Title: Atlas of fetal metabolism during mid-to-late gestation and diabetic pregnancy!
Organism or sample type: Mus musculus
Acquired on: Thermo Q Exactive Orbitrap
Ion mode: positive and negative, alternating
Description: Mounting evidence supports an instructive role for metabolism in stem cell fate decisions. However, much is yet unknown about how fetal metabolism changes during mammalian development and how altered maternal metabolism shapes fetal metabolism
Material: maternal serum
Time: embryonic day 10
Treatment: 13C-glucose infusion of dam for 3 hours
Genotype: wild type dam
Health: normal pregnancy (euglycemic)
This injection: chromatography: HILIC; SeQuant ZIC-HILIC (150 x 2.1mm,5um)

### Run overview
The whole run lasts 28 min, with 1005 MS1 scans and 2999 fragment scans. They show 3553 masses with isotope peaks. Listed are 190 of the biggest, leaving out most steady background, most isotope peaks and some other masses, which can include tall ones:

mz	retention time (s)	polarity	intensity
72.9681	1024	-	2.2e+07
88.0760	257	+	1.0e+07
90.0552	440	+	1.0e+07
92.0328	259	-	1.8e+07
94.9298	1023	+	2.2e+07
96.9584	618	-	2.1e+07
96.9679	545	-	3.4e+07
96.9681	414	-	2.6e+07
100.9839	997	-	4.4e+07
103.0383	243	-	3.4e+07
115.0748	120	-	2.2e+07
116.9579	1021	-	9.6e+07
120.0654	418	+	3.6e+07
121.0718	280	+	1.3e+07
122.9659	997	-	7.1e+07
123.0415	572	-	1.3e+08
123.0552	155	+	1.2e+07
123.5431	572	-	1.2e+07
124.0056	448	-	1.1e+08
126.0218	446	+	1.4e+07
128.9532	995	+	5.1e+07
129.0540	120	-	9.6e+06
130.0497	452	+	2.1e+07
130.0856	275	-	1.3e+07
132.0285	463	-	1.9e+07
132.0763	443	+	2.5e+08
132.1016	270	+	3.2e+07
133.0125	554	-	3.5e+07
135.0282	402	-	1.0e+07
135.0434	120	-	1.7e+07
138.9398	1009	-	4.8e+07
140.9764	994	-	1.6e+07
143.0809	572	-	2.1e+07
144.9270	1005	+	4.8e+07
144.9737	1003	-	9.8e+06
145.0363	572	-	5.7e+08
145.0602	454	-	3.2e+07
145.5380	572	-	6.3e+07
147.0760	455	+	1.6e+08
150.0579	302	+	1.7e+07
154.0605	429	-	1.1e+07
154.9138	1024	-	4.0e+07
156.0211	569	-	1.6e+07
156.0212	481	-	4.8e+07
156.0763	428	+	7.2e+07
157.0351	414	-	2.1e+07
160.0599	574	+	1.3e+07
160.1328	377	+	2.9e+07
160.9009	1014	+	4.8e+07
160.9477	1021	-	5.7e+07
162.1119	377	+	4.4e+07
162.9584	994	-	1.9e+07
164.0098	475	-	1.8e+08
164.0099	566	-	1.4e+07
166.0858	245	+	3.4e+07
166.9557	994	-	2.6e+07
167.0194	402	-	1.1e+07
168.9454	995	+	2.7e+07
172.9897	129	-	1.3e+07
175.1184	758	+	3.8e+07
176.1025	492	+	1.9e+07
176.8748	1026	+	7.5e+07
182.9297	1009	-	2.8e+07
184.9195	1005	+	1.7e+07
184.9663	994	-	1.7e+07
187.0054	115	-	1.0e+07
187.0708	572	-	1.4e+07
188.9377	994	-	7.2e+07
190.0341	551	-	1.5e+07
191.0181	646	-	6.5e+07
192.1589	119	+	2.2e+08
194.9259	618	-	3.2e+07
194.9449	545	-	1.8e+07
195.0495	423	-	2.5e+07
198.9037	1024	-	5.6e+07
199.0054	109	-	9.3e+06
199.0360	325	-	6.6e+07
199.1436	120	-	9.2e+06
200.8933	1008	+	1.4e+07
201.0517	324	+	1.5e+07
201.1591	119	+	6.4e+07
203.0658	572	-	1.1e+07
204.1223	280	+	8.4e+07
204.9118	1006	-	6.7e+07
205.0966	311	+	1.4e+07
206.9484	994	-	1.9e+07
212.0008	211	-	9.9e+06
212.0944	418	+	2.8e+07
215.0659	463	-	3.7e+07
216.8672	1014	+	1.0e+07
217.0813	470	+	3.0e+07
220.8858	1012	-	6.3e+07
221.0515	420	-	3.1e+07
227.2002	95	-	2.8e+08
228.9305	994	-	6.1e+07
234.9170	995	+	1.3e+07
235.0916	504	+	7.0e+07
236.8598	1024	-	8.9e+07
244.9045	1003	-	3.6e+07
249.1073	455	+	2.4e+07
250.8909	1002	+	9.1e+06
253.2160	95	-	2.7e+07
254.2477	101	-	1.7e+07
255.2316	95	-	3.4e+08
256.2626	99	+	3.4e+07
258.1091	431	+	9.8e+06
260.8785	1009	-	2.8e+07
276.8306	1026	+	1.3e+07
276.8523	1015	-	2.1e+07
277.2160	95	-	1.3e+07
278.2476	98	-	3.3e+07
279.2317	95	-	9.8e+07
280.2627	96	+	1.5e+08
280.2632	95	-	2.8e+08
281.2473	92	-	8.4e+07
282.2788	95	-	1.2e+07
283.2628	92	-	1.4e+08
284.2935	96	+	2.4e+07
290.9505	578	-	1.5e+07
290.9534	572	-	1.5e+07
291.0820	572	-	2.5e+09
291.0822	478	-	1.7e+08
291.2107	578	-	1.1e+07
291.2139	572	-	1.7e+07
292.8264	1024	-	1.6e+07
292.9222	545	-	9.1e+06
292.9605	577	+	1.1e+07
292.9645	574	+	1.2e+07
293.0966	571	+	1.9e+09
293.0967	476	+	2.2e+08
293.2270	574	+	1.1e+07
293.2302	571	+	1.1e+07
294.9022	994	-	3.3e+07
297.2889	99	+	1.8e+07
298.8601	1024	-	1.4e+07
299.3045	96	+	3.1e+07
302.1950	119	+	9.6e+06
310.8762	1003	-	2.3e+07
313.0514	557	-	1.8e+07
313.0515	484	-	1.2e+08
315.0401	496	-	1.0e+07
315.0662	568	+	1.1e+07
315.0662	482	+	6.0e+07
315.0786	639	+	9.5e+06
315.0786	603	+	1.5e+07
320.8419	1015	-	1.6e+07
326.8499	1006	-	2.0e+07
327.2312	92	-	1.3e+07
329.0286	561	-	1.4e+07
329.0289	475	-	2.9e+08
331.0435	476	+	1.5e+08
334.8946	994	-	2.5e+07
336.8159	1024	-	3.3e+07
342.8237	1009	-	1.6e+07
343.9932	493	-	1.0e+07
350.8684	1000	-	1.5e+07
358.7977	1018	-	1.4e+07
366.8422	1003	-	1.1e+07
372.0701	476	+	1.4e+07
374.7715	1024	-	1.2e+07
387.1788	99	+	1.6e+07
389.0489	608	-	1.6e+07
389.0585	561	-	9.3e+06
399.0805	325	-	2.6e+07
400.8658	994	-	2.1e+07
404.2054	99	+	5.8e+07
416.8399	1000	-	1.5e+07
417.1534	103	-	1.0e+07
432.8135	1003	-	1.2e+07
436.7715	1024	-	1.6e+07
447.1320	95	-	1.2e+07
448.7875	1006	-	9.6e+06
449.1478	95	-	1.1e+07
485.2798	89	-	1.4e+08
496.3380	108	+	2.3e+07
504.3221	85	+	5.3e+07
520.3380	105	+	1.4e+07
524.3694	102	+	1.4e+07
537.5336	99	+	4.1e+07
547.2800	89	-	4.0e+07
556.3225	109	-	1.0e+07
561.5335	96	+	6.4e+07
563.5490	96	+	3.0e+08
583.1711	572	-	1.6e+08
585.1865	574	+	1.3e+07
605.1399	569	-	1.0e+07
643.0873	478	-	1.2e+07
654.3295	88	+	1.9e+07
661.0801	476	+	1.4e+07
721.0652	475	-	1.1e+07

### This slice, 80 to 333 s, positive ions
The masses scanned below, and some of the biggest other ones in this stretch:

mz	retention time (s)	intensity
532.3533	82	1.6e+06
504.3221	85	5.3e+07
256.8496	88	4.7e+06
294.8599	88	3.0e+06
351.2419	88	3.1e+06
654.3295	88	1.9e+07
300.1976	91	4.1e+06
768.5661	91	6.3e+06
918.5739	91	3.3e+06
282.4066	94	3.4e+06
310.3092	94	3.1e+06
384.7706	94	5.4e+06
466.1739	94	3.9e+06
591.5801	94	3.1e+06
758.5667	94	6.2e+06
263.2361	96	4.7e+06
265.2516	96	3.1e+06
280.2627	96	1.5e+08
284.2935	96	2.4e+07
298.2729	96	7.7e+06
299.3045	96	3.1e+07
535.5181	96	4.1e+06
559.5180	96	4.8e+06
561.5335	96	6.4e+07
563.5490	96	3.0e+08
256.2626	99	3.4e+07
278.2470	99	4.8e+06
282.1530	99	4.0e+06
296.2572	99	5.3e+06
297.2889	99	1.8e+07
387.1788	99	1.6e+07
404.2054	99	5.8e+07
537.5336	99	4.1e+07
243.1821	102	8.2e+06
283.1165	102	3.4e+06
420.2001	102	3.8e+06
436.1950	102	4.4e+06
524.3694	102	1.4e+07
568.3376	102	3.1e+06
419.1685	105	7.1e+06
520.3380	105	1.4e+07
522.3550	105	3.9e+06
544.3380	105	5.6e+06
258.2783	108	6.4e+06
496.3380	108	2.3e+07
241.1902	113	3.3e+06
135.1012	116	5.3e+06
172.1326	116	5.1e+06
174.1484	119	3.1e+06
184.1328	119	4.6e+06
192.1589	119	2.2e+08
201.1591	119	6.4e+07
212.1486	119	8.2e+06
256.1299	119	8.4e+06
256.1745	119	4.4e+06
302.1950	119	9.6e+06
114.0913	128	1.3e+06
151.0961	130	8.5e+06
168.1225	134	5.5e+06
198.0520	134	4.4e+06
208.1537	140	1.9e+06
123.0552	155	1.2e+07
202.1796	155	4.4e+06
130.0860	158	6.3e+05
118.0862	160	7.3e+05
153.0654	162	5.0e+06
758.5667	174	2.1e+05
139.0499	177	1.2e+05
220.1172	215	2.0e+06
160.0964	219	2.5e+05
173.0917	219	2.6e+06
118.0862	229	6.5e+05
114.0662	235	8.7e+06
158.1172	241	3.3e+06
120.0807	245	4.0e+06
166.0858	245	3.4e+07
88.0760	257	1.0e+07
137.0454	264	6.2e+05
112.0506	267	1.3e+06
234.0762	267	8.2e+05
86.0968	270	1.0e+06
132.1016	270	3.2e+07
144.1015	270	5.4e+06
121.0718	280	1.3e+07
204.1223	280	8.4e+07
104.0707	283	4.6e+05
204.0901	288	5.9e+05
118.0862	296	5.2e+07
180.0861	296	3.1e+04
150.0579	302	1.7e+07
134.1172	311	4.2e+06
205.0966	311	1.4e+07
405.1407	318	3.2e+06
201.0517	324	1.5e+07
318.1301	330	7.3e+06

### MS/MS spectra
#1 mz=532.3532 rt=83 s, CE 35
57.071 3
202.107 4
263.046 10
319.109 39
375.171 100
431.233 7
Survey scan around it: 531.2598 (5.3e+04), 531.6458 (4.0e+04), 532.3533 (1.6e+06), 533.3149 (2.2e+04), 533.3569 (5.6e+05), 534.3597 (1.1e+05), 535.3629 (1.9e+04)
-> Precursor ion composition C31H43FN7+; no structure assigned.
Assigned peaks:
431.233 = C25H28FN6+
375.171 = C21H20FN6+
319.109 = C17H12FN6+

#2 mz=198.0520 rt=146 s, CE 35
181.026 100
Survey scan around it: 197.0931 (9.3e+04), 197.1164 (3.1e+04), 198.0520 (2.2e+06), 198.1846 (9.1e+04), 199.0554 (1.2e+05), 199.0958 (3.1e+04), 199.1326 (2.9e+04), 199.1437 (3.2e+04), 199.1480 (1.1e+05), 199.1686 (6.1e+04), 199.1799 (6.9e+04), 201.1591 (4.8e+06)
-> The ion is C5H13NO5P+.
Assigned peaks:
181.026 = C5H10O5P+
Ranked candidates for C5H9O5P [M+NH4]+:
O=P12OCC(CO)(CO1)CO2, p=27%
none of these, p=73%

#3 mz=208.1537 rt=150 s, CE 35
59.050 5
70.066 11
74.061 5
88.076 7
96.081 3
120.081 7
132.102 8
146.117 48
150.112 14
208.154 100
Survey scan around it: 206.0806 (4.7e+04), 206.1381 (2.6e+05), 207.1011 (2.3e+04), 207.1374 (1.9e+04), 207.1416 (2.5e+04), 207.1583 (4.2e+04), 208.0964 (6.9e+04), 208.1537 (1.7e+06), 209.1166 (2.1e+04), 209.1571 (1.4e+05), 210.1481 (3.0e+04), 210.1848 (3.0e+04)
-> The ion is C9H22NO4+.
Assigned peaks:
208.154 = C9H22NO4+ precursor
150.112 = C6H16NO3+
146.117 = C7H16NO2+
132.102 = C6H14NO2+
120.081 = C8H10N+
96.081 = C6H10N+
88.076 = C4H10NO+
74.061 = C3H8NO+
70.066 = C4H8N+
59.050 = C3H7O+

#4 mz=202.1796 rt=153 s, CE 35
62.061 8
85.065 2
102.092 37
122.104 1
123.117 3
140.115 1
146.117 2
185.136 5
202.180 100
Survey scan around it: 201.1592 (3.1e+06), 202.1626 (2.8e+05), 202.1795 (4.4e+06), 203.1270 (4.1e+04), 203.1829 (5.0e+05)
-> Neutral formula C11H23NO2 ([M+H]+); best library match 4-Hydroxy-1-(2-hydroxyethyl)-2,2,6,6-tetramethylpiperidine, SMILES CC1(C)CC(O)CC(C)(C)N1CCO. Stereochemistry is not determined.
Assigned peaks:
202.180 = C11H24NO2+ precursor
146.117 = C7H16NO2+
123.117 = C9H15+
102.092 = C5H12NO+
85.065 = C5H9O+
62.061 = C2H8NO+

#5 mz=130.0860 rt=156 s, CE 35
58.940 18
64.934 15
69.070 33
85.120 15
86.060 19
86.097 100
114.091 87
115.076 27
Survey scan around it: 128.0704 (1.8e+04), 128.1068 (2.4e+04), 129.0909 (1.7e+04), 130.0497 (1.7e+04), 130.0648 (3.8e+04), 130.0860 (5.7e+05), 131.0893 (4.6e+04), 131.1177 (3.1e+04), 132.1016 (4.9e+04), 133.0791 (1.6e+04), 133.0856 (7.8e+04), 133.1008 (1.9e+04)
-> Tentative composition C6H12NO2+.

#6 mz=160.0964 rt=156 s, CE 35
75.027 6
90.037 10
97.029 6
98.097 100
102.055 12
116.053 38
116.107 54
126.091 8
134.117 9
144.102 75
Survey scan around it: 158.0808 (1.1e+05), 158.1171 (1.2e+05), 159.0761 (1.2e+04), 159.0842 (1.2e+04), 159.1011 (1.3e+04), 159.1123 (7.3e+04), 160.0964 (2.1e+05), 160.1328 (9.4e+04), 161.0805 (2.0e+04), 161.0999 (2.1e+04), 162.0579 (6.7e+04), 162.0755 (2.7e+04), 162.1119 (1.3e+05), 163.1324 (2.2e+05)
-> The ion is C7H14NO3+.
Assigned peaks:
116.107 = C6H14NO+
102.055 = C4H8NO2+
98.097 = C6H12N+
97.029 = C5H5O2+

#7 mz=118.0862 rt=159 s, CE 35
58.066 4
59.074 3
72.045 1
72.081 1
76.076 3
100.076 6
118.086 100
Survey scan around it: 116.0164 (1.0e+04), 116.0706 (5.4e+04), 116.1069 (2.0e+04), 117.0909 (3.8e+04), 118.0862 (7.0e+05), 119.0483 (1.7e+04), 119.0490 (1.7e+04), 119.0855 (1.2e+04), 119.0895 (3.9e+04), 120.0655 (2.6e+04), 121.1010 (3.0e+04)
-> The ion is C5H12NO2+.
Assigned peaks:
118.086 = C5H12NO2+ precursor
100.076 = C5H10NO+
76.076 = C3H10NO+
72.081 = C4H10N+
72.045 = C3H6NO+
58.066 = C3H8N+

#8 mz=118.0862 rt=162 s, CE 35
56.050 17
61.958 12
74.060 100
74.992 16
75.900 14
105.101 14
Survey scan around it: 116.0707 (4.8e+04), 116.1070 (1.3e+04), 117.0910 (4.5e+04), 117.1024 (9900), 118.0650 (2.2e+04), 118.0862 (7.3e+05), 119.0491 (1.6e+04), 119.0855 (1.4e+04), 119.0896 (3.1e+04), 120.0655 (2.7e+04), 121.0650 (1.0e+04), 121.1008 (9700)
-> Tentative composition C5H12NO2+.
Assigned peaks:
74.060 = C3H8NO+
56.050 = C3H6N+

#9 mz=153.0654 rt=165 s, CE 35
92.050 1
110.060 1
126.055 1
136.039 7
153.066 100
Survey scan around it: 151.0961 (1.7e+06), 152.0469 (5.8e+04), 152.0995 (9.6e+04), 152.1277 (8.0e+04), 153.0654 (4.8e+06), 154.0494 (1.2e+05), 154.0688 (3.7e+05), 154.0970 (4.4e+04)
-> Likely formula C7H8N2O2 ([M+H]+, ion C7H9N2O2+).
Assigned peaks:
153.066 = C7H9N2O2+ precursor
136.039 = C7H6NO2+
126.055 = C6H8NO2+
110.060 = C6H8NO+
92.050 = C6H6N+
Ranked candidates for C7H8N2O2 [M+H]+:
N1-Methyl-4-pyridone-3-carboxamide, Cn1ccc(=O)c(C(N)=O)c1, p=32%
none of these, p=68%

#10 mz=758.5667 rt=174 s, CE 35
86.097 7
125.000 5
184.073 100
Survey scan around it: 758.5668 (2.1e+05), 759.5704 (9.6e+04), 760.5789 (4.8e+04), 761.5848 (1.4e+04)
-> [M+H]+ of PC 34:2, C42H80NO8P.
Assigned peaks:
184.073 = C5H15NO4P+
125.000 = C2H6O4P+
86.097 = C5H12N+

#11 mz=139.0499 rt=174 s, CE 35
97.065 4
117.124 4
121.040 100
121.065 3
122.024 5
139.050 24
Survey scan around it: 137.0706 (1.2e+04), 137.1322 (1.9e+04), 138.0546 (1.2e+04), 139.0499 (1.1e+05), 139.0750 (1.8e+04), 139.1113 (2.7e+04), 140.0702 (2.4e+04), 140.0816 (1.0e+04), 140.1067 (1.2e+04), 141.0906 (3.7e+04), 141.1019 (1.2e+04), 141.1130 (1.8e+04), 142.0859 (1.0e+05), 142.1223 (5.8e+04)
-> Likely formula C6H6N2O2 ([M+H]+, ion C6H7N2O2+).
Assigned peaks:
139.050 = C6H7N2O2+ precursor
122.024 = C6H4NO2+
121.040 = C6H5N2O+
Ranked candidates for C6H6N2O2 [M+H]+:
Urocanic acid, O=C(O)C=Cc1cnc[nH]1, p=32%
Nicoxamat, O=C(NO)c1cccnc1, p=11%
2-aminonicotinic acid, Nc1ncccc1C(=O)O, p=10%
none of these, p=47%

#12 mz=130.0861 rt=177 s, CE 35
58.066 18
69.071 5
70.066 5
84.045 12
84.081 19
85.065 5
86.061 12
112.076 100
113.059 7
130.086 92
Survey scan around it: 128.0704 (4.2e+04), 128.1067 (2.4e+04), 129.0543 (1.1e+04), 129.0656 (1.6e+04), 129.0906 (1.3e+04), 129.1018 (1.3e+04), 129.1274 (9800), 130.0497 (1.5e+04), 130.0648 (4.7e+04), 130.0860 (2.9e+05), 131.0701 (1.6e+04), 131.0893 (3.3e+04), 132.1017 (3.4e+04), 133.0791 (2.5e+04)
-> Likely formula C6H11NO2 ([M+H]+, ion C6H12NO2+).
Assigned peaks:
130.086 = C6H12NO2+ precursor
113.059 = C6H9O2+
112.076 = C6H10NO+
86.061 = C4H8NO+
85.065 = C5H9O+
84.081 = C5H10N+
84.045 = C4H6NO+
70.066 = C4H8N+
69.071 = C5H9+
58.066 = C3H8N+

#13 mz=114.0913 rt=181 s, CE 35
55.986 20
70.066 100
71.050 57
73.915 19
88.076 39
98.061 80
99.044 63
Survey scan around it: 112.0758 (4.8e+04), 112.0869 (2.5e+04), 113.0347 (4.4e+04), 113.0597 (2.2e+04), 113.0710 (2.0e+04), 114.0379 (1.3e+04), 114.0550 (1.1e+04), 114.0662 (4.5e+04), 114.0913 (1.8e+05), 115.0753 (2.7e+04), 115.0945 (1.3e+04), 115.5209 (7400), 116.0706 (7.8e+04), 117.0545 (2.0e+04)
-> The ion is C6H12NO+.
Assigned peaks:
98.061 = C5H8NO+
88.076 = C4H10NO+
71.050 = C4H7O+
70.066 = C4H8N+

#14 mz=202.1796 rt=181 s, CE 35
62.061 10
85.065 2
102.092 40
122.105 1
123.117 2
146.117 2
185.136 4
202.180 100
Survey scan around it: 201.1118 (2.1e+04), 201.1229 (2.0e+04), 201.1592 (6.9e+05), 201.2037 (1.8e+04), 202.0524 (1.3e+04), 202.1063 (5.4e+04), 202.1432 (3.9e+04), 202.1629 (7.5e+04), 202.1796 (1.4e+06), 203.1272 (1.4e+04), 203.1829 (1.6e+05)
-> Neutral formula C11H23NO2 ([M+H]+); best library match 4-Hydroxy-1-(2-hydroxyethyl)-2,2,6,6-tetramethylpiperidine, SMILES CC1(C)CC(O)CC(C)(C)N1CCO.
Assigned peaks:
202.180 = C11H24NO2+ precursor
146.117 = C7H16NO2+
123.117 = C9H15+
102.092 = C5H12NO+
85.065 = C5H9O+
62.061 = C2H8NO+

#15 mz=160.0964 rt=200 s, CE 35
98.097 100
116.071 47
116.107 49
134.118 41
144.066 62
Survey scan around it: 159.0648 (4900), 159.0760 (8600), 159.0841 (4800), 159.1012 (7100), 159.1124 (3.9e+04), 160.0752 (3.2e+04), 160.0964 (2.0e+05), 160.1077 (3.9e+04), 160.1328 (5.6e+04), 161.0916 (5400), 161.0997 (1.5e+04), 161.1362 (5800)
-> The ion is C7H14NO3+.
Assigned peaks:
144.066 = C6H10NO3+
116.107 = C6H14NO+
116.071 = C5H10NO2+
98.097 = C6H12N+

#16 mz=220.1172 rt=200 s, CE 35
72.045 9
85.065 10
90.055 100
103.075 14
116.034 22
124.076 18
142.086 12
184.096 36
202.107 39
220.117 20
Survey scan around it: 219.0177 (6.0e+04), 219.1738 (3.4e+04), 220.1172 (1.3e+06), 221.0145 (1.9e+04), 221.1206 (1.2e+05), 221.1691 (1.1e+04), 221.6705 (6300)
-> Putatively pantothenic acid (C9H17NO5, [M+H]+): CC(C)(CO)C(O)C(=O)NCCC(=O)O A positional isomer or stereoisomer could give the same spectrum.
Assigned peaks:
220.117 = C9H18NO5+ precursor
202.107 = C9H16NO4+
184.096 = C9H14NO3+
142.086 = C7H12NO2+
124.076 = C7H10NO+
116.034 = C4H6NO3+ from *C(=O)NCCC(=O)O
103.075 = C5H11O2+ from *C(O)C(C)(C)CO
90.055 = C3H8NO2+
85.065 = C5H9O+
72.045 = C3H6NO+

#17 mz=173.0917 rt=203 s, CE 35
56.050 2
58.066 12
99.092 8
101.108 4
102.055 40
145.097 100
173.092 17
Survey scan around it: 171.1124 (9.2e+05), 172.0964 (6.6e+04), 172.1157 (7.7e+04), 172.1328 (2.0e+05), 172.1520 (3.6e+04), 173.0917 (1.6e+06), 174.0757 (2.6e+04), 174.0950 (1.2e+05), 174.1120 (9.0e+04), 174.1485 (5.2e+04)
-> Likely formula C7H12N2O3 ([M+H]+, ion C7H13N2O3+).
Assigned peaks:
173.092 = C7H13N2O3+ precursor
145.097 = C6H13N2O2+
102.055 = C4H8NO2+
99.092 = C5H11N2+
58.066 = C3H8N+
Ranked candidates for C7H12N2O3 [M+H]+:
1,4-dimethyl-5-oxopiperazine-2-carboxylic acid, CN1CC(C(=O)O)N(C)CC1=O, p=7%
2-(4-methyl-2-oxopiperazin-1-yl)acetic acid, CN1CCN(CC(=O)O)C(=O)C1, p=6%
2-(4-methyl-3-oxopiperazin-1-yl)acetic acid, CN1CCN(CC(=O)O)CC1=O, p=4%
none of these, p=83%

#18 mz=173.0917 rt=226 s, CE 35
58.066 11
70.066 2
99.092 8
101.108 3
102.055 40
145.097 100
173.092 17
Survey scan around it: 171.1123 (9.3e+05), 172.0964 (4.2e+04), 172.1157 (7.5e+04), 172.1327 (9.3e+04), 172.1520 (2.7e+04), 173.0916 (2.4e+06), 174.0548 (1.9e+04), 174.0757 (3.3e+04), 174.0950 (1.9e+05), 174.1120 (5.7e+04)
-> Likely formula C7H12N2O3 ([M+H]+, ion C7H13N2O3+). Class: Carboxylic acids and derivatives.
Assigned peaks:
173.092 = C7H13N2O3+ precursor
145.097 = C6H13N2O2+
102.055 = C4H8NO2+
99.092 = C5H11N2+
58.066 = C3H8N+
Ranked candidates for C7H12N2O3 [M+H]+:
1,4-dimethyl-5-oxopiperazine-2-carboxylic acid, CN1CC(C(=O)O)N(C)CC1=O, p=7%
2-(4-methyl-2-oxopiperazin-1-yl)acetic acid, CN1CCN(CC(=O)O)C(=O)C1, p=6%
2-(4-methyl-3-oxopiperazin-1-yl)acetic acid, CN1CCN(CC(=O)O)CC1=O, p=4%
none of these, p=83%

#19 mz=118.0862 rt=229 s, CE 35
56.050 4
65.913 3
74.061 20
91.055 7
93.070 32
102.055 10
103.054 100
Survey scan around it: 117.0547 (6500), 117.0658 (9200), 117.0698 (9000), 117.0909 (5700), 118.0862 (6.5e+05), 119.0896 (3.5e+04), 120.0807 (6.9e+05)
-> The ion is C5H12NO2+. Some main peaks are unassigned, so the spectrum may be mixed.

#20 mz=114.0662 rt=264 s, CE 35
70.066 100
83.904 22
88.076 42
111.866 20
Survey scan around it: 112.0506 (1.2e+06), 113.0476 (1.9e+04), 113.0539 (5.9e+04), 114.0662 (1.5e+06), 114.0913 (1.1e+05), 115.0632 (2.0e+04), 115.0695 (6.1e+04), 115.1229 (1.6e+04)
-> Tentative composition C4H8N3O+.

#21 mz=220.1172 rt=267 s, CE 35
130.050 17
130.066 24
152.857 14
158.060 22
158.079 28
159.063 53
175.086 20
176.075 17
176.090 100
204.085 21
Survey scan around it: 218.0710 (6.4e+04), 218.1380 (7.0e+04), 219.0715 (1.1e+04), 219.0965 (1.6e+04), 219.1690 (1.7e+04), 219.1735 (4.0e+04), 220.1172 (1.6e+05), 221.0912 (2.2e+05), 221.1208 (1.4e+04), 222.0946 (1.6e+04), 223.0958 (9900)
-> Tentative composition C9H18NO5+. This scan alone may not settle the call. Some main peaks are unassigned, so the spectrum may be mixed.

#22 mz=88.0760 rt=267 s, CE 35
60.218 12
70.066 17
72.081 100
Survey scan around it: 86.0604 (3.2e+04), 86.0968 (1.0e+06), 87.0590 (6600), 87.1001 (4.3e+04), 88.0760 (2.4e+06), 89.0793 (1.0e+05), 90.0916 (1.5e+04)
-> Likely formula C4H9NO ([M+H]+, ion C4H10NO+).

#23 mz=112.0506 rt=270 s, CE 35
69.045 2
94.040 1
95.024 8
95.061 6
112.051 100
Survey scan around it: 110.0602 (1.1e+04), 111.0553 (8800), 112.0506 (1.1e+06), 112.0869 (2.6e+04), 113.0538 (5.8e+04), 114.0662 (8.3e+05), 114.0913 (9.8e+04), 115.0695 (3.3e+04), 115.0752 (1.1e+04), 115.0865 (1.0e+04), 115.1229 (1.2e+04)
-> Likely Cytosine, N=c1ccnc(O)[nH]1 (C4H5N3O, [M+H]+).
Assigned peaks:
112.051 = C4H6N3O+ precursor
95.024 = C4H3N2O+
94.040 = C4H4N3+
69.045 = C3H5N2+
Ranked candidates for C4H5N3O [M+H]+:
Cytosine, N=c1ccnc(O)[nH]1, p=78%
none of these, p=22%

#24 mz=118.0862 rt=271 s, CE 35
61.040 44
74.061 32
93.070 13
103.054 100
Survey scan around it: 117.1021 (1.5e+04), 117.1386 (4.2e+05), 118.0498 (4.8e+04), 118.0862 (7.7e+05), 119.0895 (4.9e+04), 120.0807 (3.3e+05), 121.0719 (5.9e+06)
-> The ion is C5H12NO2+. This scan alone may not settle the call. Some main peaks are unassigned, so the spectrum may be mixed.

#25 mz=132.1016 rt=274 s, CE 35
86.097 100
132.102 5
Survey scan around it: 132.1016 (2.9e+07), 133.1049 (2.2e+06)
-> The ion is C6H14NO2+. This scan alone may not settle the call.
Assigned peaks:
132.102 = C6H14NO2+ precursor
86.097 = C5H12N+
Ranked candidates for C6H13NO2 [M+H]+:
Leucine, CC(C)CC(N)C(=O)O, p=29%
Isoleucine, CCC(C)C(N)C(=O)O, p=9%
Norleucine, CCCCC(N)C(=O)O, p=3%
none of these, p=59%

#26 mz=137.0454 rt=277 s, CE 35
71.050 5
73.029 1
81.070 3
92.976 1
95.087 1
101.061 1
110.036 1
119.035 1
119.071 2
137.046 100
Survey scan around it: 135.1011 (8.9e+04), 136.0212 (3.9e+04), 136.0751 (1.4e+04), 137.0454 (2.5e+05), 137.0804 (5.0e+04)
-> The ion is C5H5N4O+. This scan alone may not settle the call.

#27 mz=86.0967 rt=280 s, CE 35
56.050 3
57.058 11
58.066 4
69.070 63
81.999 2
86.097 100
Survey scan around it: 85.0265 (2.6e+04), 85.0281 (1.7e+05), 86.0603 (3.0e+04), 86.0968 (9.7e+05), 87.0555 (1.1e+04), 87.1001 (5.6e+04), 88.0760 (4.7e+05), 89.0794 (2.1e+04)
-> Elutes with scan 25, whose fragments include this mass, so it may be a piece formed before the scan. Going by this scan only: Likely formula C5H11N ([M+H]+, ion C5H12N+).
Assigned peaks:
86.097 = C5H12N+ precursor
69.070 = C5H9+
58.066 = C3H8N+
56.050 = C3H6N+

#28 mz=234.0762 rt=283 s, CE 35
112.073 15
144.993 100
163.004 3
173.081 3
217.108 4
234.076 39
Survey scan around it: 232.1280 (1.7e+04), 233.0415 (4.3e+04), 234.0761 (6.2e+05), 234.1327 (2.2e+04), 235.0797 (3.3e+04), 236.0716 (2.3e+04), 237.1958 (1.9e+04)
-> [M+Na]+ of C7H17NO4S; best candidate, uncertain: C[N+](C)(CCO)CCCS(=O)(=O)[O-].
Assigned peaks:
234.076 = C7H17NNaO4S+ precursor
144.993 = C3H6NaO3S+
112.073 = C4H11NNaO+
Ranked candidates for C7H17NO4S [M+Na]+:
C[N+](C)(CCO)CCCS(=O)(=O)[O-], p=58%
none of these, p=42%

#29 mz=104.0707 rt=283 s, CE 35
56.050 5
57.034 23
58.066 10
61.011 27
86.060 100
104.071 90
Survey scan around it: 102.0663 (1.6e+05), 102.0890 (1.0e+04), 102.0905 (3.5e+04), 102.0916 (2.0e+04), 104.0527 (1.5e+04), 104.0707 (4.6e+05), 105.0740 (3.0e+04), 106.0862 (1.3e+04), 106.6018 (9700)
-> [M+H]+ of C4H9NO2; best candidate, uncertain: 3-aminoisobutanoic acid, CC(CN)C(=O)O.
Assigned peaks:
104.071 = C4H10NO2+ precursor
86.060 = C4H8NO+
58.066 = C3H8N+
57.034 = C3H5O+
56.050 = C3H6N+
Ranked candidates for C4H9NO2 [M+H]+:
3-aminoisobutanoic acid, CC(CN)C(=O)O, p=61%
none of these, p=39%

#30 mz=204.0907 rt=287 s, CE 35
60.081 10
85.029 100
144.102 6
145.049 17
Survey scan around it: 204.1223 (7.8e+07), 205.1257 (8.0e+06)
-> Low-mass fragments fit 60.081 C3H10N+. The spectrum may be mixed.

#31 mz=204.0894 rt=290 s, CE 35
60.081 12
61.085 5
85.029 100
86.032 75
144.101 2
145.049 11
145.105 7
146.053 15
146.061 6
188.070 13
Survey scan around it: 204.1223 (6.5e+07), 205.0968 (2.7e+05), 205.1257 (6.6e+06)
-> Low-mass fragments fit 60.081 C3H10N+. The spectrum may be mixed.

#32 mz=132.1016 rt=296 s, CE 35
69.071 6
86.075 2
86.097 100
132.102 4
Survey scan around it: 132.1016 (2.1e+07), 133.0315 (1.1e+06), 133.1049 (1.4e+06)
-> Likely formula C6H13NO2 ([M+H]+, ion C6H14NO2+).
Assigned peaks:
132.102 = C6H14NO2+ precursor
86.097 = C5H12N+
69.071 = C5H9+

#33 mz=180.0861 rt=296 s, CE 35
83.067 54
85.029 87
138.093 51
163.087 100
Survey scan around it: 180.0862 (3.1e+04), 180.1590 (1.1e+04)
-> Tentative composition C6H14NO5+.

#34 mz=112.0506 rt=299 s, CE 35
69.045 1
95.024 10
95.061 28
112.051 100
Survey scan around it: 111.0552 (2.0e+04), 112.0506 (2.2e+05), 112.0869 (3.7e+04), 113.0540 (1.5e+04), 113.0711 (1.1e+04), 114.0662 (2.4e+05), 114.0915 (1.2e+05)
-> The ion is C4H6N3O+.

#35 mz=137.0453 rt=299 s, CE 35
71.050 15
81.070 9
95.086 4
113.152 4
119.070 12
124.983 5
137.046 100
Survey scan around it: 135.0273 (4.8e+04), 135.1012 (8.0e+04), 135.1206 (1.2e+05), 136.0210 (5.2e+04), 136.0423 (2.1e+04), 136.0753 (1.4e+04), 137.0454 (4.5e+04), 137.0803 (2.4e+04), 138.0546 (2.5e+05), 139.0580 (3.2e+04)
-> The ion is C5H5N4O+. This scan alone may not settle the call.

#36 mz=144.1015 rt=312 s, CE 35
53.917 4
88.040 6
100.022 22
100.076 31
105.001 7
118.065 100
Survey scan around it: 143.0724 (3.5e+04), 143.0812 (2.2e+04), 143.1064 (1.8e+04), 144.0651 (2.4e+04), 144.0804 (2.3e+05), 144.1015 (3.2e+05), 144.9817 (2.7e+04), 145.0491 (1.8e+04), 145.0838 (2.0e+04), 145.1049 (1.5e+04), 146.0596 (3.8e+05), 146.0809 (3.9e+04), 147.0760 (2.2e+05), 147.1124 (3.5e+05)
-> Tentative composition C7H14NO2+. Some main peaks are unassigned, so the spectrum may be mixed.

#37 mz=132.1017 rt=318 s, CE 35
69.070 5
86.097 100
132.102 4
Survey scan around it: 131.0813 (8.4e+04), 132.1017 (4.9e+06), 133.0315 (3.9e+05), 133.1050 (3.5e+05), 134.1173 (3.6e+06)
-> [M+H]+ of C6H13NO2; a weak lead is Isoleucine, CCC(C)C(N)C(=O)O or something close to it.
Assigned peaks:
132.102 = C6H14NO2+ precursor
86.097 = C5H12N+
69.070 = C5H9+

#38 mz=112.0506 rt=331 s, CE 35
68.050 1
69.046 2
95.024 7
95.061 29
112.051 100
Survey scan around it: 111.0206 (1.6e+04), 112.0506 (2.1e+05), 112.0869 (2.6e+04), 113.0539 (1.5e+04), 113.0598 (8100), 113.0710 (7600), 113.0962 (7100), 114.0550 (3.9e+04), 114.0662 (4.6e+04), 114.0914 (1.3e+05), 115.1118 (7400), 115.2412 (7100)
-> The ion is C4H6N3O+.

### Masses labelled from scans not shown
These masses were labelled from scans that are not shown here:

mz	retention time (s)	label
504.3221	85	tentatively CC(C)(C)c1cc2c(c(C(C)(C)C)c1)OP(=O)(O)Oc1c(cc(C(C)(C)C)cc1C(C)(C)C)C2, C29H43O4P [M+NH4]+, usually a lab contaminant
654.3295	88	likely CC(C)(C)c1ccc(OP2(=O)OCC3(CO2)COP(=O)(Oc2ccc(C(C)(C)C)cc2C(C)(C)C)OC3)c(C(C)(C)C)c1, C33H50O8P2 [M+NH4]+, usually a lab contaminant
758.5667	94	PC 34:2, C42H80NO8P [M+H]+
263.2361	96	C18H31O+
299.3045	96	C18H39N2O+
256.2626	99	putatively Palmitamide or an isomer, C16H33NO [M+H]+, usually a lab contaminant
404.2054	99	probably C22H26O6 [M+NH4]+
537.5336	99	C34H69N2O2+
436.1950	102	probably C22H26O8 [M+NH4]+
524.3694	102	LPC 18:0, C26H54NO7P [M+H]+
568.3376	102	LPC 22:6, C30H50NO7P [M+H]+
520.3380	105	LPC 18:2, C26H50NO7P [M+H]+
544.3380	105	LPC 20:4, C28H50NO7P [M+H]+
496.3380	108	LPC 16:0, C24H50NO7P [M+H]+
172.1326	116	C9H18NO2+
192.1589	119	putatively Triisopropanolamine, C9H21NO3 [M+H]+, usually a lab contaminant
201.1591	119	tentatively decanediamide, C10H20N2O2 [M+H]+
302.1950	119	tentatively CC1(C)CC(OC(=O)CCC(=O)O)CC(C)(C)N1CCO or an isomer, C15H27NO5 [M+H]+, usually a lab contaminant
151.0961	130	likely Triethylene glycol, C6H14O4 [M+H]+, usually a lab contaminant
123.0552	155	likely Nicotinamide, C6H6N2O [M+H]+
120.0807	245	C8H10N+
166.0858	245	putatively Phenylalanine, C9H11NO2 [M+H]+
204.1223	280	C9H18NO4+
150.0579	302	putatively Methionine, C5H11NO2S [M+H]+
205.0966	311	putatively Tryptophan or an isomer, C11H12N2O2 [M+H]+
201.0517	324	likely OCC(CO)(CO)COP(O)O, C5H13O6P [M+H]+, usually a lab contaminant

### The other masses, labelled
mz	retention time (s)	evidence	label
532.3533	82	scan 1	C31H43FN7+
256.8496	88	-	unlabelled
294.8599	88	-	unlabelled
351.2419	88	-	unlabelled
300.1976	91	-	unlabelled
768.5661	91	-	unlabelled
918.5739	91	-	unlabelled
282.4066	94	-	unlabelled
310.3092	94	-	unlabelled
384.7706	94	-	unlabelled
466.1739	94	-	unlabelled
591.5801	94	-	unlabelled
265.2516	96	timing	probably [M+H-NH3]+ of the molecule that gives 299.3045 (C18H35NO)
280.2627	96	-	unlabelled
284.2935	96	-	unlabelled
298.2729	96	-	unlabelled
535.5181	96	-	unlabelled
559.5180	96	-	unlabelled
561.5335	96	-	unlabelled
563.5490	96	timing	probably [2M+H]+ of the molecule that gives 299.3045 (C18H35NO)
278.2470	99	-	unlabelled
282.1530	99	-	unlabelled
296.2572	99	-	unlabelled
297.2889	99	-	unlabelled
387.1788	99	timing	probably [M+H]+ of the molecule that gives 404.2054 (C22H26O6)
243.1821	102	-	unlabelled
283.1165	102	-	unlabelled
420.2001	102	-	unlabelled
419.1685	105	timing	probably [M+H]+ of the molecule that gives 436.1950 (C22H26O8)
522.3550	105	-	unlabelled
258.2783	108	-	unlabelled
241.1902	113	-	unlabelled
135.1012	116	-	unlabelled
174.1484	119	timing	probably [M+H-H2O]+ of the molecule that gives 192.1589 (putatively Triisopropanolamine), usually a lab contaminant
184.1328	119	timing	probably [M+H-NH3]+ of the molecule that gives 201.1591 (tentatively decanediamide)
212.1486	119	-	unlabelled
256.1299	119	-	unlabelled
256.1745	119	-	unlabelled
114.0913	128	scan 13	C6H12NO+
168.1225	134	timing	probably [M+NH4]+ of the molecule that gives 151.0961 (likely Triethylene glycol), usually a lab contaminant
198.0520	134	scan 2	C5H13NO5P+
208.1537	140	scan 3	C9H22NO4+
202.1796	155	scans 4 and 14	putatively 4-Hydroxy-1-(2-hydroxyethyl)-2,2,6,6-tetramethylpiperidine, C11H23NO2 [M+H]+, usually a lab contaminant
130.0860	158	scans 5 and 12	probably C6H11NO2 [M+H]+
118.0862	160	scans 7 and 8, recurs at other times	C5H12NO2+ (perhaps background, or a peak's tail)
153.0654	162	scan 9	probably C7H8N2O2 [M+H]+
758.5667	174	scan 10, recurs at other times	PC 34:2, C42H80NO8P [M+H]+ (perhaps background, or a peak's tail)
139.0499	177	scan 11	probably C6H6N2O2 [M+H]+
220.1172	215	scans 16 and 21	putatively pantothenic acid, C9H17NO5 [M+H]+
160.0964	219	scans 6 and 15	C7H14NO3+
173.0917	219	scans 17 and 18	probably C7H12N2O3 [M+H]+
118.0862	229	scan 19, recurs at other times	probably C5H12NO2+ (the spectrum may be mixed) (perhaps background, or a peak's tail)
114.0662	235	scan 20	tentatively C4H8N3O+
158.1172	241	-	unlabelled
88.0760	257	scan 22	probably C4H9NO [M+H]+
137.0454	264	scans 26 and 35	probably C5H5N4O+
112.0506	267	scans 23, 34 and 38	likely Cytosine, C4H5N3O [M+H]+
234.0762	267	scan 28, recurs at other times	tentatively C[N+](C)(CCO)CCCS(=O)(=O)[O-], C7H17NO4S [M+Na]+, usually a lab contaminant (perhaps background, or a peak's tail)
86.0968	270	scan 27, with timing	C5H12N+, probably an in-source fragment of the molecule that gives 132.1016 (tentatively Isoleucine or an isomer)
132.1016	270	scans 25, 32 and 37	tentatively Isoleucine or an isomer, C6H13NO2 [M+H]+
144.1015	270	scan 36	tentatively C7H14NO2+ (the spectrum may be mixed)
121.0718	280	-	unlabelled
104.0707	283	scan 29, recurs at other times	tentatively 3-aminoisobutanoic acid, C4H9NO2 [M+H]+ (perhaps background, or a peak's tail)
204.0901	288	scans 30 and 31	unlabelled
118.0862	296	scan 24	probably C5H12NO2+ (the spectrum may be mixed)
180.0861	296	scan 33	tentatively C6H14NO5+
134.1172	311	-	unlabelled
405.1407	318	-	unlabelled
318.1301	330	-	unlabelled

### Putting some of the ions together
- At 96 s, 3 masses probably come from one molecule, C18H35NO: 299.3045 [M+NH4]+, 563.5490 [2M+H]+ and 265.2516 [M+H-NH3]+.
- At 99 s, 2 masses probably come from one molecule, C22H26O6: 404.2054 [M+NH4]+ and 387.1788 [M+H]+.
- At 102 s, 2 masses probably come from one molecule, C22H26O8: 436.1950 [M+NH4]+ and 419.1685 [M+H]+.
- At 119 s, 2 masses probably come from one molecule, putatively Triisopropanolamine (C9H21NO3), usually a lab contaminant: 192.1589 [M+H]+ and 174.1484 [M+H-H2O]+.
- At 119 s, 2 masses probably come from one molecule, tentatively decanediamide (C10H20N2O2): 201.1591 [M+H]+ and 184.1328 [M+H-NH3]+.
- At 130 s, 2 masses probably come from one molecule, likely Triethylene glycol (C6H14O4), usually a lab contaminant: 151.0961 [M+H]+ and 168.1225 [M+NH4]+.
- At 270 s, 2 masses probably come from one molecule, tentatively Isoleucine or an isomer (C6H13NO2): 132.1016 [M+H]+ and 86.0968 fragment.